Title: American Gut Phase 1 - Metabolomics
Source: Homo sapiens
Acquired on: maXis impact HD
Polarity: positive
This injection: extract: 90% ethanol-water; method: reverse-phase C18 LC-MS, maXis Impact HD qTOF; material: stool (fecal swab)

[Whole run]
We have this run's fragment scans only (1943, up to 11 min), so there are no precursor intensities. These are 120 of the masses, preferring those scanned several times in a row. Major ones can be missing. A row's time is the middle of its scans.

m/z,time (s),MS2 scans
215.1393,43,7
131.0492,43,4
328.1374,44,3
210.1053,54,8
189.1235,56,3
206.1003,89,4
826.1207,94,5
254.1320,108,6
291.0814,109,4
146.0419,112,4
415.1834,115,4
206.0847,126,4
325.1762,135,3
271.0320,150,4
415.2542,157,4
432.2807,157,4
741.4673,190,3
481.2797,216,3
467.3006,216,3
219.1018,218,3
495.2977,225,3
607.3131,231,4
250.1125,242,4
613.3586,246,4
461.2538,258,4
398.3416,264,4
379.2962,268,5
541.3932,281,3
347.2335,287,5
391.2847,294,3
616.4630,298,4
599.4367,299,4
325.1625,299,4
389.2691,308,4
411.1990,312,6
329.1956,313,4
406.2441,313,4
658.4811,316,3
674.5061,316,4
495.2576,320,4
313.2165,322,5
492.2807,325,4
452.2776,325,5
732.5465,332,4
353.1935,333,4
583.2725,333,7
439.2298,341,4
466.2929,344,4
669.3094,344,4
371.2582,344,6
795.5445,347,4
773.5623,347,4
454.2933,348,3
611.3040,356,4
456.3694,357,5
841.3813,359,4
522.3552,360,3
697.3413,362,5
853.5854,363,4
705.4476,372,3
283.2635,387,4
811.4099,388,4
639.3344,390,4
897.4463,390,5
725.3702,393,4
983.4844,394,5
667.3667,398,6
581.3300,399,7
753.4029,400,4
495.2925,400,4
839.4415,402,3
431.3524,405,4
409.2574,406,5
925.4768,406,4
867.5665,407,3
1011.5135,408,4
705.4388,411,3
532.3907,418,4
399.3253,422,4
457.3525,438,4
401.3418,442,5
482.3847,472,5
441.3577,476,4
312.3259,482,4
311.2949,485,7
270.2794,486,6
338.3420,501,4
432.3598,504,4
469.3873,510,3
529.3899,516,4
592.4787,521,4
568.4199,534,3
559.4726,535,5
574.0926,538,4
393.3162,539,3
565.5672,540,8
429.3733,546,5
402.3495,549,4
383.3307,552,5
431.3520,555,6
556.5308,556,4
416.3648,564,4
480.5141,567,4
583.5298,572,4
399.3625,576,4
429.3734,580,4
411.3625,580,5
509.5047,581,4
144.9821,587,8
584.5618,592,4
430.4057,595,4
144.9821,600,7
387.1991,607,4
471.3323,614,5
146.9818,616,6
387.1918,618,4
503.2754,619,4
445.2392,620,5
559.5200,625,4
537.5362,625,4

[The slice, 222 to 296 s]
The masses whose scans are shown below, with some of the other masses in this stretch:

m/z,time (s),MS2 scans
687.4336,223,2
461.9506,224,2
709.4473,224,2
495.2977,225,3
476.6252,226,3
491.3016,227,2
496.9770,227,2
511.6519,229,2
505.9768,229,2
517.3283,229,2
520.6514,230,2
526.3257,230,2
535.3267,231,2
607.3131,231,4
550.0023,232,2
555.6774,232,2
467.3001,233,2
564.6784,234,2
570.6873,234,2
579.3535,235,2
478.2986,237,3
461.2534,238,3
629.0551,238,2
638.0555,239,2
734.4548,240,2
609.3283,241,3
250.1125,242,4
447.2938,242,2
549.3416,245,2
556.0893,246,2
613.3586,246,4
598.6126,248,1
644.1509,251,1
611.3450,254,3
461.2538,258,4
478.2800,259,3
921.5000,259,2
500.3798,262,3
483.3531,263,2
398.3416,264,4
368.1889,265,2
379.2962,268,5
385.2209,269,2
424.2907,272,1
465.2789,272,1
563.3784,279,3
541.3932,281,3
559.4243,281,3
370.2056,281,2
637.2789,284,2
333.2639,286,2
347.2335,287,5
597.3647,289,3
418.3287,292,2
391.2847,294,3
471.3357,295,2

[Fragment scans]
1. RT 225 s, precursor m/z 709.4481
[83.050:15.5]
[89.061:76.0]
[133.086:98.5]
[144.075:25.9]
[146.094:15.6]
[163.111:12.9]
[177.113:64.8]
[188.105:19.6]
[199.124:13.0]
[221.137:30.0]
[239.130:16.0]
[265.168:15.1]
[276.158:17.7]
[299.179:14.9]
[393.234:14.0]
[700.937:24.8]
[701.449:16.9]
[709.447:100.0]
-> Best ion formula, uncertain: C34H65N2O13+. Another ion of the same compound would help confirm this.

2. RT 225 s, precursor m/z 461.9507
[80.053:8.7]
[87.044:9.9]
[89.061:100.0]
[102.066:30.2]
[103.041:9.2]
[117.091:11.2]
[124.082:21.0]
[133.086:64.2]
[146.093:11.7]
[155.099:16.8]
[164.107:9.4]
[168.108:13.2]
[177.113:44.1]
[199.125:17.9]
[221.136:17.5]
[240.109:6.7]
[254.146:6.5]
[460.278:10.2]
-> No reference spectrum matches. Formula: undetermined. By mass alone: 164.107 C10H14NO+, 89.061 C4H9O2+, 87.044 C4H7O2+.

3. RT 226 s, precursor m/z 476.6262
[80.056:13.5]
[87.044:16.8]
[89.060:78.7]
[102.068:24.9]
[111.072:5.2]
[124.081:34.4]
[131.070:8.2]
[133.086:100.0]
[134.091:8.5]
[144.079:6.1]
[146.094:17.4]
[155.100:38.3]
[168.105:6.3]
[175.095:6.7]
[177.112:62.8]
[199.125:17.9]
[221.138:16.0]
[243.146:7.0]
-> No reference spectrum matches. Formula: undetermined. By mass alone: 89.060 C4H9O2+, 87.044 C4H7O2+.

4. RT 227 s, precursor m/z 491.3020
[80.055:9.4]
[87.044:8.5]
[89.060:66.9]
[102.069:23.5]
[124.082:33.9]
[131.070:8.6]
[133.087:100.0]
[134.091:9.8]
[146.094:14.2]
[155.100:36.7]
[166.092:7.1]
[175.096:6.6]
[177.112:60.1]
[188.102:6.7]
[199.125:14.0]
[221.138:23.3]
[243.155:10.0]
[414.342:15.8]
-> Best ion formula, uncertain: C28H43O7+. Another ion of the same compound would help confirm this.

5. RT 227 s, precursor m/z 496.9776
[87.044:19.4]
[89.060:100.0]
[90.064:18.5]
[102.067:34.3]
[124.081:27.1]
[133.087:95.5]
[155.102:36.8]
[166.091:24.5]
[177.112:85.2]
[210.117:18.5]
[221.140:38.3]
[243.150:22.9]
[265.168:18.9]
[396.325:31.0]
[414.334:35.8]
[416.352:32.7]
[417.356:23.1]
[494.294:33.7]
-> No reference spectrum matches. Formula: undetermined. By mass alone: 89.060 C4H9O2+, 87.044 C4H7O2+.

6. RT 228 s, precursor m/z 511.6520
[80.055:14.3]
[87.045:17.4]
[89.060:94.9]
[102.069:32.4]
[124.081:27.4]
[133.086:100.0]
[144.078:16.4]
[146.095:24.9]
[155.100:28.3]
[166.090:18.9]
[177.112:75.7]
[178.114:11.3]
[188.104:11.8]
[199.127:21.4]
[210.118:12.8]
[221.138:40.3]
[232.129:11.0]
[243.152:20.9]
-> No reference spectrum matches. Formula: undetermined. By mass alone: 89.060 C4H9O2+.

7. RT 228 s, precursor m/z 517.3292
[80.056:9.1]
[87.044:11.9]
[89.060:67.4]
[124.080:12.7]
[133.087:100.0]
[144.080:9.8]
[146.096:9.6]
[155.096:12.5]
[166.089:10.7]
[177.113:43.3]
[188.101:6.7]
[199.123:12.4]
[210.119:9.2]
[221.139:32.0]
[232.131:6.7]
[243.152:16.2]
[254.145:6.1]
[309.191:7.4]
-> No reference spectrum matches. Formula: undetermined. By mass alone: 146.096 C10H12N+, 89.060 C4H9O2+, 87.044 C4H7O2+.

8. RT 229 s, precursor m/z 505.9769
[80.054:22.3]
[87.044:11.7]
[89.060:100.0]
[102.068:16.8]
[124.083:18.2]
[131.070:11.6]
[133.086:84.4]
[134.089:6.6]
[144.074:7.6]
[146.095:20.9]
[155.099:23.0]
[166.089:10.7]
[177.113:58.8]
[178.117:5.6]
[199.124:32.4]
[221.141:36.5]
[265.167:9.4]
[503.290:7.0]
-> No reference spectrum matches. Formula: undetermined. By mass alone: 89.060 C4H9O2+, 87.044 C4H7O2+.

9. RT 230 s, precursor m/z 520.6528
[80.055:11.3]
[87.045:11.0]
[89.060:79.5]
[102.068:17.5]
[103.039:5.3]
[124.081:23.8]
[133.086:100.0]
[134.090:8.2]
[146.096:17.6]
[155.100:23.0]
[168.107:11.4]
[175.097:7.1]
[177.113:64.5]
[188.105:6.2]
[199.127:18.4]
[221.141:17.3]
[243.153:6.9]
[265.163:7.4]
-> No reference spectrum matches. Formula: undetermined. By mass alone: 146.096 C10H12N+, 103.039 C4H7O3+, 89.060 C4H9O2+.

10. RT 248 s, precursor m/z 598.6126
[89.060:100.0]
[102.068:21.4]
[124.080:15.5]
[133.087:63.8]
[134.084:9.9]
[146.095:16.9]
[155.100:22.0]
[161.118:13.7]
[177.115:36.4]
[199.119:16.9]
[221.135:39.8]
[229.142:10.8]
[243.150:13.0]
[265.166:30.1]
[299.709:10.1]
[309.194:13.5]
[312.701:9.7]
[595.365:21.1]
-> Best ion formula, uncertain: C38H80NO3+.

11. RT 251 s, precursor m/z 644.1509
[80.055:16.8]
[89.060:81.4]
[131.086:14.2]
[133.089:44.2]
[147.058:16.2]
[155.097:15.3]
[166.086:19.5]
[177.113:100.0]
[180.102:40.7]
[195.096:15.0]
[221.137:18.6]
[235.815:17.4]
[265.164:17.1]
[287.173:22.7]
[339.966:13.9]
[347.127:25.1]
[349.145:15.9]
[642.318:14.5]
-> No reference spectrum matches. Formula: undetermined. By mass alone: 131.086 C10H11+, 89.060 C4H9O2+.

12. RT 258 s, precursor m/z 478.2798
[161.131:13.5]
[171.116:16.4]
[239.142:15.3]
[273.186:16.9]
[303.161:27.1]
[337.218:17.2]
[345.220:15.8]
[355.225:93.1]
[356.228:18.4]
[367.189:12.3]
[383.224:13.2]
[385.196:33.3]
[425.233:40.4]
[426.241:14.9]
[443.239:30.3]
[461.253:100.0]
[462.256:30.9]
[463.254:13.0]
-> Likely formula C26H36O7 ([M+NH4]+, ion C26H40NO7+). Confidence 0.77.
Annotated peaks:
463.254 C25H37NO7+•
461.253 C26H37O7+ (loss of NH3)
443.239 C26H35O6+ (loss of H2O + NH3)
426.241 C26H34O5+•
425.233 C26H33O5+ (loss of 2 H2O + NH3)
367.189 C23H27O4+
355.225 C23H31O3+ (loss of C3H9NO4)
345.220 C25H29O+
273.186 C18H25O2+
239.142 C17H19O+
171.116 C13H15+

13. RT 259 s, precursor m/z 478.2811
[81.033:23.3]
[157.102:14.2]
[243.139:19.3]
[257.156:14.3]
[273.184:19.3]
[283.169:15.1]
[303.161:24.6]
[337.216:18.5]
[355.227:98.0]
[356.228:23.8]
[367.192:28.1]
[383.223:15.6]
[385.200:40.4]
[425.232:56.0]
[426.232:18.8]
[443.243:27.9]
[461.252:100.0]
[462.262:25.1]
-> Likely formula C26H36O7 ([M+NH4]+, ion C26H40NO7+). Confidence 0.94.
Annotated peaks:
462.262 C26H38O7+•
461.252 C26H37O7+ (loss of NH3)
443.243 C26H35O6+ (loss of H2O + NH3)
425.232 C26H33O5+ (loss of 2 H2O + NH3)
385.200 C23H29O5+
383.223 C24H31O4+
355.227 C23H31O3+ (loss of C3H9NO4)
337.216 C23H29O2+
283.169 C19H23O2+ (loss of C7H17NO5)
273.184 C18H25O2+
243.139 C16H19O2+
157.102 C12H13+
81.033 C5H5O+

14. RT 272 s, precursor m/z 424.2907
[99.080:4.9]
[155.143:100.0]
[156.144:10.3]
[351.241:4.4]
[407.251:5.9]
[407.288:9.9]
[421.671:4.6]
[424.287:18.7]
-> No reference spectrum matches. Ranked ion formulas (unconfirmed): C20H42NO8+ 0.28.

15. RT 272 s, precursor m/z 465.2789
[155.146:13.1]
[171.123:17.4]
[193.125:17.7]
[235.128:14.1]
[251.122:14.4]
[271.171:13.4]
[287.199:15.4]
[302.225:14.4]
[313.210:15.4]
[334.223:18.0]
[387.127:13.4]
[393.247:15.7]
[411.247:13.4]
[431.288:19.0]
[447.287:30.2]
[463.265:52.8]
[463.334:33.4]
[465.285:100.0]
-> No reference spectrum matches. Formula: undetermined. Precursor loses 3 H2O to 411.247.

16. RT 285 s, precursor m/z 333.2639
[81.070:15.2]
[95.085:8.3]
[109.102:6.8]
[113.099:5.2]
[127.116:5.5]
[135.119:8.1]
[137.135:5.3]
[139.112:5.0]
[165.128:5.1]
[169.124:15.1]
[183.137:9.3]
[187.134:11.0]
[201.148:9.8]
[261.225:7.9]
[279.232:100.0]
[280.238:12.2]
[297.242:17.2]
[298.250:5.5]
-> Likely formula C18H36O5 ([M+H]+, ion C18H37O5+). Confidence 0.98.
Candidates for C18H36O5 [M+H]+, with the chance of each:
10,11,12-trihydroxyoctadecanoic acid, CCCCCCC(O)C(O)C(O)CCCCCCCCC(=O)O: 0.09
9,11,12-trihydroxyoctadecanoic acid, CCCCCCC(O)C(O)CC(O)CCCCCCCC(=O)O: 0.04
9,10,12-trihydroxyoctadecanoic acid, CCCCCCC(O)CC(O)C(O)CCCCCCCC(=O)O: 0.04
Isophloionolic acid, O=C(O)CCCCCCCC(O)C(O)CCCCCCCCO: 0.03
not listed: 0.80
Annotated peaks:
297.242 C18H33O3+ (loss of 2 H2O)
279.232 C18H31O2+ (loss of 3 H2O)
201.148 C11H21O3+ (loss of C7H16O2)
187.134 C10H19O3+ (loss of C8H18O2)
183.137 C11H19O2+
139.112 C9H15O+
109.102 C8H13+
95.085 C7H11+
81.070 C6H9+

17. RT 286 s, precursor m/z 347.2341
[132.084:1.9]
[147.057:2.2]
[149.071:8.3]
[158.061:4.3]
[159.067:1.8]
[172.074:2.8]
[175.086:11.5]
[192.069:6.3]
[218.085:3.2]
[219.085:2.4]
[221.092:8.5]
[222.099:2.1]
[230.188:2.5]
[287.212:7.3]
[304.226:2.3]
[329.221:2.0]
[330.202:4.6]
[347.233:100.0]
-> Likely formula C20H30N2O3 ([M+H]+, ion C20H31N2O3+). Confidence 0.85.
Annotated peaks:
347.233 C20H31N2O3+ (precursor)
329.221 C20H29N2O2+ (loss of H2O)
304.226 C19H30NO2+ (loss of HNCO)
287.212 C18H27N2O+ (loss of C2H4O2)
230.188 C16H24N+ (loss of C4H7NO3)
222.099 C11H14N2O3+•
221.092 C11H13N2O3+ (loss of C9H18)
175.086 C10H11N2O+ (loss of C10H20O2)
149.071 C8H9N2O+ (loss of C12H22O2)

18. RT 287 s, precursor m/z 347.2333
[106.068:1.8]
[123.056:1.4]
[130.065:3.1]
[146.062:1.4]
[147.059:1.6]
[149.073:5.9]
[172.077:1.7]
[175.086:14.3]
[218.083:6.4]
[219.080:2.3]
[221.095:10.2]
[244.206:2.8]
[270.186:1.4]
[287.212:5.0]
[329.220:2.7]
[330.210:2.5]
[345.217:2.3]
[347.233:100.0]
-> Best ion formula, uncertain: C20H31N2O3+. This scan alone may not settle the call.

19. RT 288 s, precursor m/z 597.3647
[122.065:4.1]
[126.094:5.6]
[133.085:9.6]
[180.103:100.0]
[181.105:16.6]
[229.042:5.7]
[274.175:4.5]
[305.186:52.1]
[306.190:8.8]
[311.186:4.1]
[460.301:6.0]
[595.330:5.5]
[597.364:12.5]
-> Composition C33H49N4O6+; not identified further.

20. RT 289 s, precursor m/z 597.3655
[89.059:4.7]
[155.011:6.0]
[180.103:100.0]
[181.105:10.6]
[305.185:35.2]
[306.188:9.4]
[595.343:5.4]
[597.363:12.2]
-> Tentatively Stercobilinogen, CCC1C(=O)NC(Cc2[nH]c(Cc3[nH]c(CC4NC(=O)C(C)C4CC)c(C)c3CCC(=O)O)c(CCC(=O)O)c2C)C1C (C33H48N4O6, [M+H]+). Confidence 0.68.
Candidates for C33H48N4O6 [M+H]+, with the chance of each:
Stercobilinogen, CCC1C(=O)NC(Cc2[nH]c(Cc3[nH]c(CC4NC(=O)C(C)C4CC)c(C)c3CCC(=O)O)c(CCC(=O)O)c2C)C1C: 0.68
not listed: 0.32
Annotated peaks:
597.363 C33H49N4O6+ (precursor)
305.185 C17H25N2O3+
180.103 C10H14NO2+

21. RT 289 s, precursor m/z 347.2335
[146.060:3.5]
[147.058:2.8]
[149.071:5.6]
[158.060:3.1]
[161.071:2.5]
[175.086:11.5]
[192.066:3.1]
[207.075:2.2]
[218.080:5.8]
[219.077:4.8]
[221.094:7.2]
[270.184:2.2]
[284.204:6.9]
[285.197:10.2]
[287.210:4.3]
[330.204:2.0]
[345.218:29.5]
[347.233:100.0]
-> Likely formula C20H30N2O3 ([M+H]+, ion C20H31N2O3+).

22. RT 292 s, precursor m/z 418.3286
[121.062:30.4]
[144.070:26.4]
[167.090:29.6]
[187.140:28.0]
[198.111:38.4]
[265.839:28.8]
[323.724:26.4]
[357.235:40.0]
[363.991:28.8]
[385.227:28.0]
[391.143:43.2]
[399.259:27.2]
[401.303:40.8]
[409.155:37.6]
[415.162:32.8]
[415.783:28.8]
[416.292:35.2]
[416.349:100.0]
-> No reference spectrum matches. Formula: undetermined. Precursor loses NH3 to 401.303.

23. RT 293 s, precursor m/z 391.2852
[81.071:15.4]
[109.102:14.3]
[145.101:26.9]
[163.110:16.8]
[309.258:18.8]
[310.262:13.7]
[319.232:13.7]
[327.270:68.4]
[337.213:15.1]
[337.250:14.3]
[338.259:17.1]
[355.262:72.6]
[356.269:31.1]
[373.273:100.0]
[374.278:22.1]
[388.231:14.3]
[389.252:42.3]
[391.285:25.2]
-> Composition C24H39O4+; not identified further. Confidence 0.99.
Annotated peaks:
391.285 C24H39O4+ (precursor)
373.273 C24H37O3+ (loss of H2O)
356.269 C24H36O2+•
355.262 C24H35O2+ (loss of 2 H2O)
338.259 C24H34O+•
337.250 C24H33O+ (loss of 3 H2O)
309.258 C23H33+
145.101 C11H13+
109.102 C8H13+
81.071 C6H9+

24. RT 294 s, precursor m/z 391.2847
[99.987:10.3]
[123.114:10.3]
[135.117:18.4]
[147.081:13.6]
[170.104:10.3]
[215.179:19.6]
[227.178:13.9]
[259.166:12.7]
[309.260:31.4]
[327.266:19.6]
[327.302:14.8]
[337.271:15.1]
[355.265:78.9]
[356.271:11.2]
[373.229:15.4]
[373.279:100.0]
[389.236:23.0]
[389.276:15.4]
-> Composition C24H39O4+; not identified further.

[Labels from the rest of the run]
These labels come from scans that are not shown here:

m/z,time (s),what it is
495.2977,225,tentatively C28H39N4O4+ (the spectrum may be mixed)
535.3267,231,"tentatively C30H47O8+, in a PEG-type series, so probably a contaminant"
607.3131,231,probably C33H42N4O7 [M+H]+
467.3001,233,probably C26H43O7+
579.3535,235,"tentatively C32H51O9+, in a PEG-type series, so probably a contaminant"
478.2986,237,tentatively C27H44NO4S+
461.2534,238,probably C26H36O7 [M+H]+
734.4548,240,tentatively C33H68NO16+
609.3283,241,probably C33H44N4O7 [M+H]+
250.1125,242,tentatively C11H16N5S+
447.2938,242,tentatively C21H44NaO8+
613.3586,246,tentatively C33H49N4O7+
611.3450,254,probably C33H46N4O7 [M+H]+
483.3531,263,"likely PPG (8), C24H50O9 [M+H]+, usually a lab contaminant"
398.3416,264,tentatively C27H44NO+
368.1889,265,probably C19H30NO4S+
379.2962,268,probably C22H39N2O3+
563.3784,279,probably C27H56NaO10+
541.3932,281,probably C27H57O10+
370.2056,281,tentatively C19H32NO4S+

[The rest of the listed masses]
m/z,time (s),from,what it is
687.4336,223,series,"probably an ethoxylated polymer, in a series with steps of C2H4O"
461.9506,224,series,"probably an ethoxylated polymer, in a series with steps of C2H4O"
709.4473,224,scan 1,tentatively C34H65N2O13+
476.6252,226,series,"probably an ethoxylated polymer, in a series with steps of C2H4O"
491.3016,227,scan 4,"tentatively C28H43O7+, in a PEG-type series, so probably a contaminant"
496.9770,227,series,"probably an ethoxylated polymer, in a series with steps of C2H4O"
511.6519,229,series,"probably an ethoxylated polymer, in a series with steps of C2H4O"
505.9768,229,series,"probably an ethoxylated polymer, in a series with steps of C2H4O"
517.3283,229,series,"probably an ethoxylated polymer, in a series with steps of C2H4O"
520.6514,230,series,"probably an ethoxylated polymer, in a series with steps of C2H4O"
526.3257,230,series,"probably an ethoxylated polymer, in a series with steps of C2H4O"
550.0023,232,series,"probably an ethoxylated polymer, in a series with steps of C2H4O"
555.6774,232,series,"probably an ethoxylated polymer, in a series with steps of C2H4O"
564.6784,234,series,"probably an ethoxylated polymer, in a series with steps of C2H4O"
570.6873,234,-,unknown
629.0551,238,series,"probably an ethoxylated polymer, in a series with steps of C2H4O"
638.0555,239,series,"probably an ethoxylated polymer, in a series with steps of C2H4O"
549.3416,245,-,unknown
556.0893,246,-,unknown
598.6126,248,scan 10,tentatively C38H80NO3+
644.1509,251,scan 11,unknown
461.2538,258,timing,probably [M+H]+ of the molecule that gives 478.2800 (C26H36O7)
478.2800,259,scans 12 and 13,probably C26H36O7 [M+NH4]+
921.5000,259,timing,probably [2M+H]+ of the molecule that gives 478.2800 (C26H36O7)
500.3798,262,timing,"probably [M+NH4]+ of the molecule that gives 483.3531 (likely PPG (8)), usually a lab contaminant"
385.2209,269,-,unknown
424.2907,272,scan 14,unknown
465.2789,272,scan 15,unknown
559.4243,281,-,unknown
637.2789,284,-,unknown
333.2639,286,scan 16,probably C18H36O5 [M+H]+
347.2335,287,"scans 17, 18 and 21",probably C20H30N2O3 [M+H]+
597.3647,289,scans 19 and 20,"tentatively Stercobilinogen, C33H48N4O6 [M+H]+"
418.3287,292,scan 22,unknown
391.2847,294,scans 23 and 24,C24H39O4+
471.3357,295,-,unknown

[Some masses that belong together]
- At 259 s, 3 masses probably come from one molecule, C26H36O7: 478.2800 [M+NH4]+, 461.2538 [M+H]+ and 921.5000 [2M+H]+.
- At 263 s, 2 masses probably come from one molecule, likely PPG (8) (C24H50O9), usually a lab contaminant: 483.3531 [M+H]+ and 500.3798 [M+NH4]+.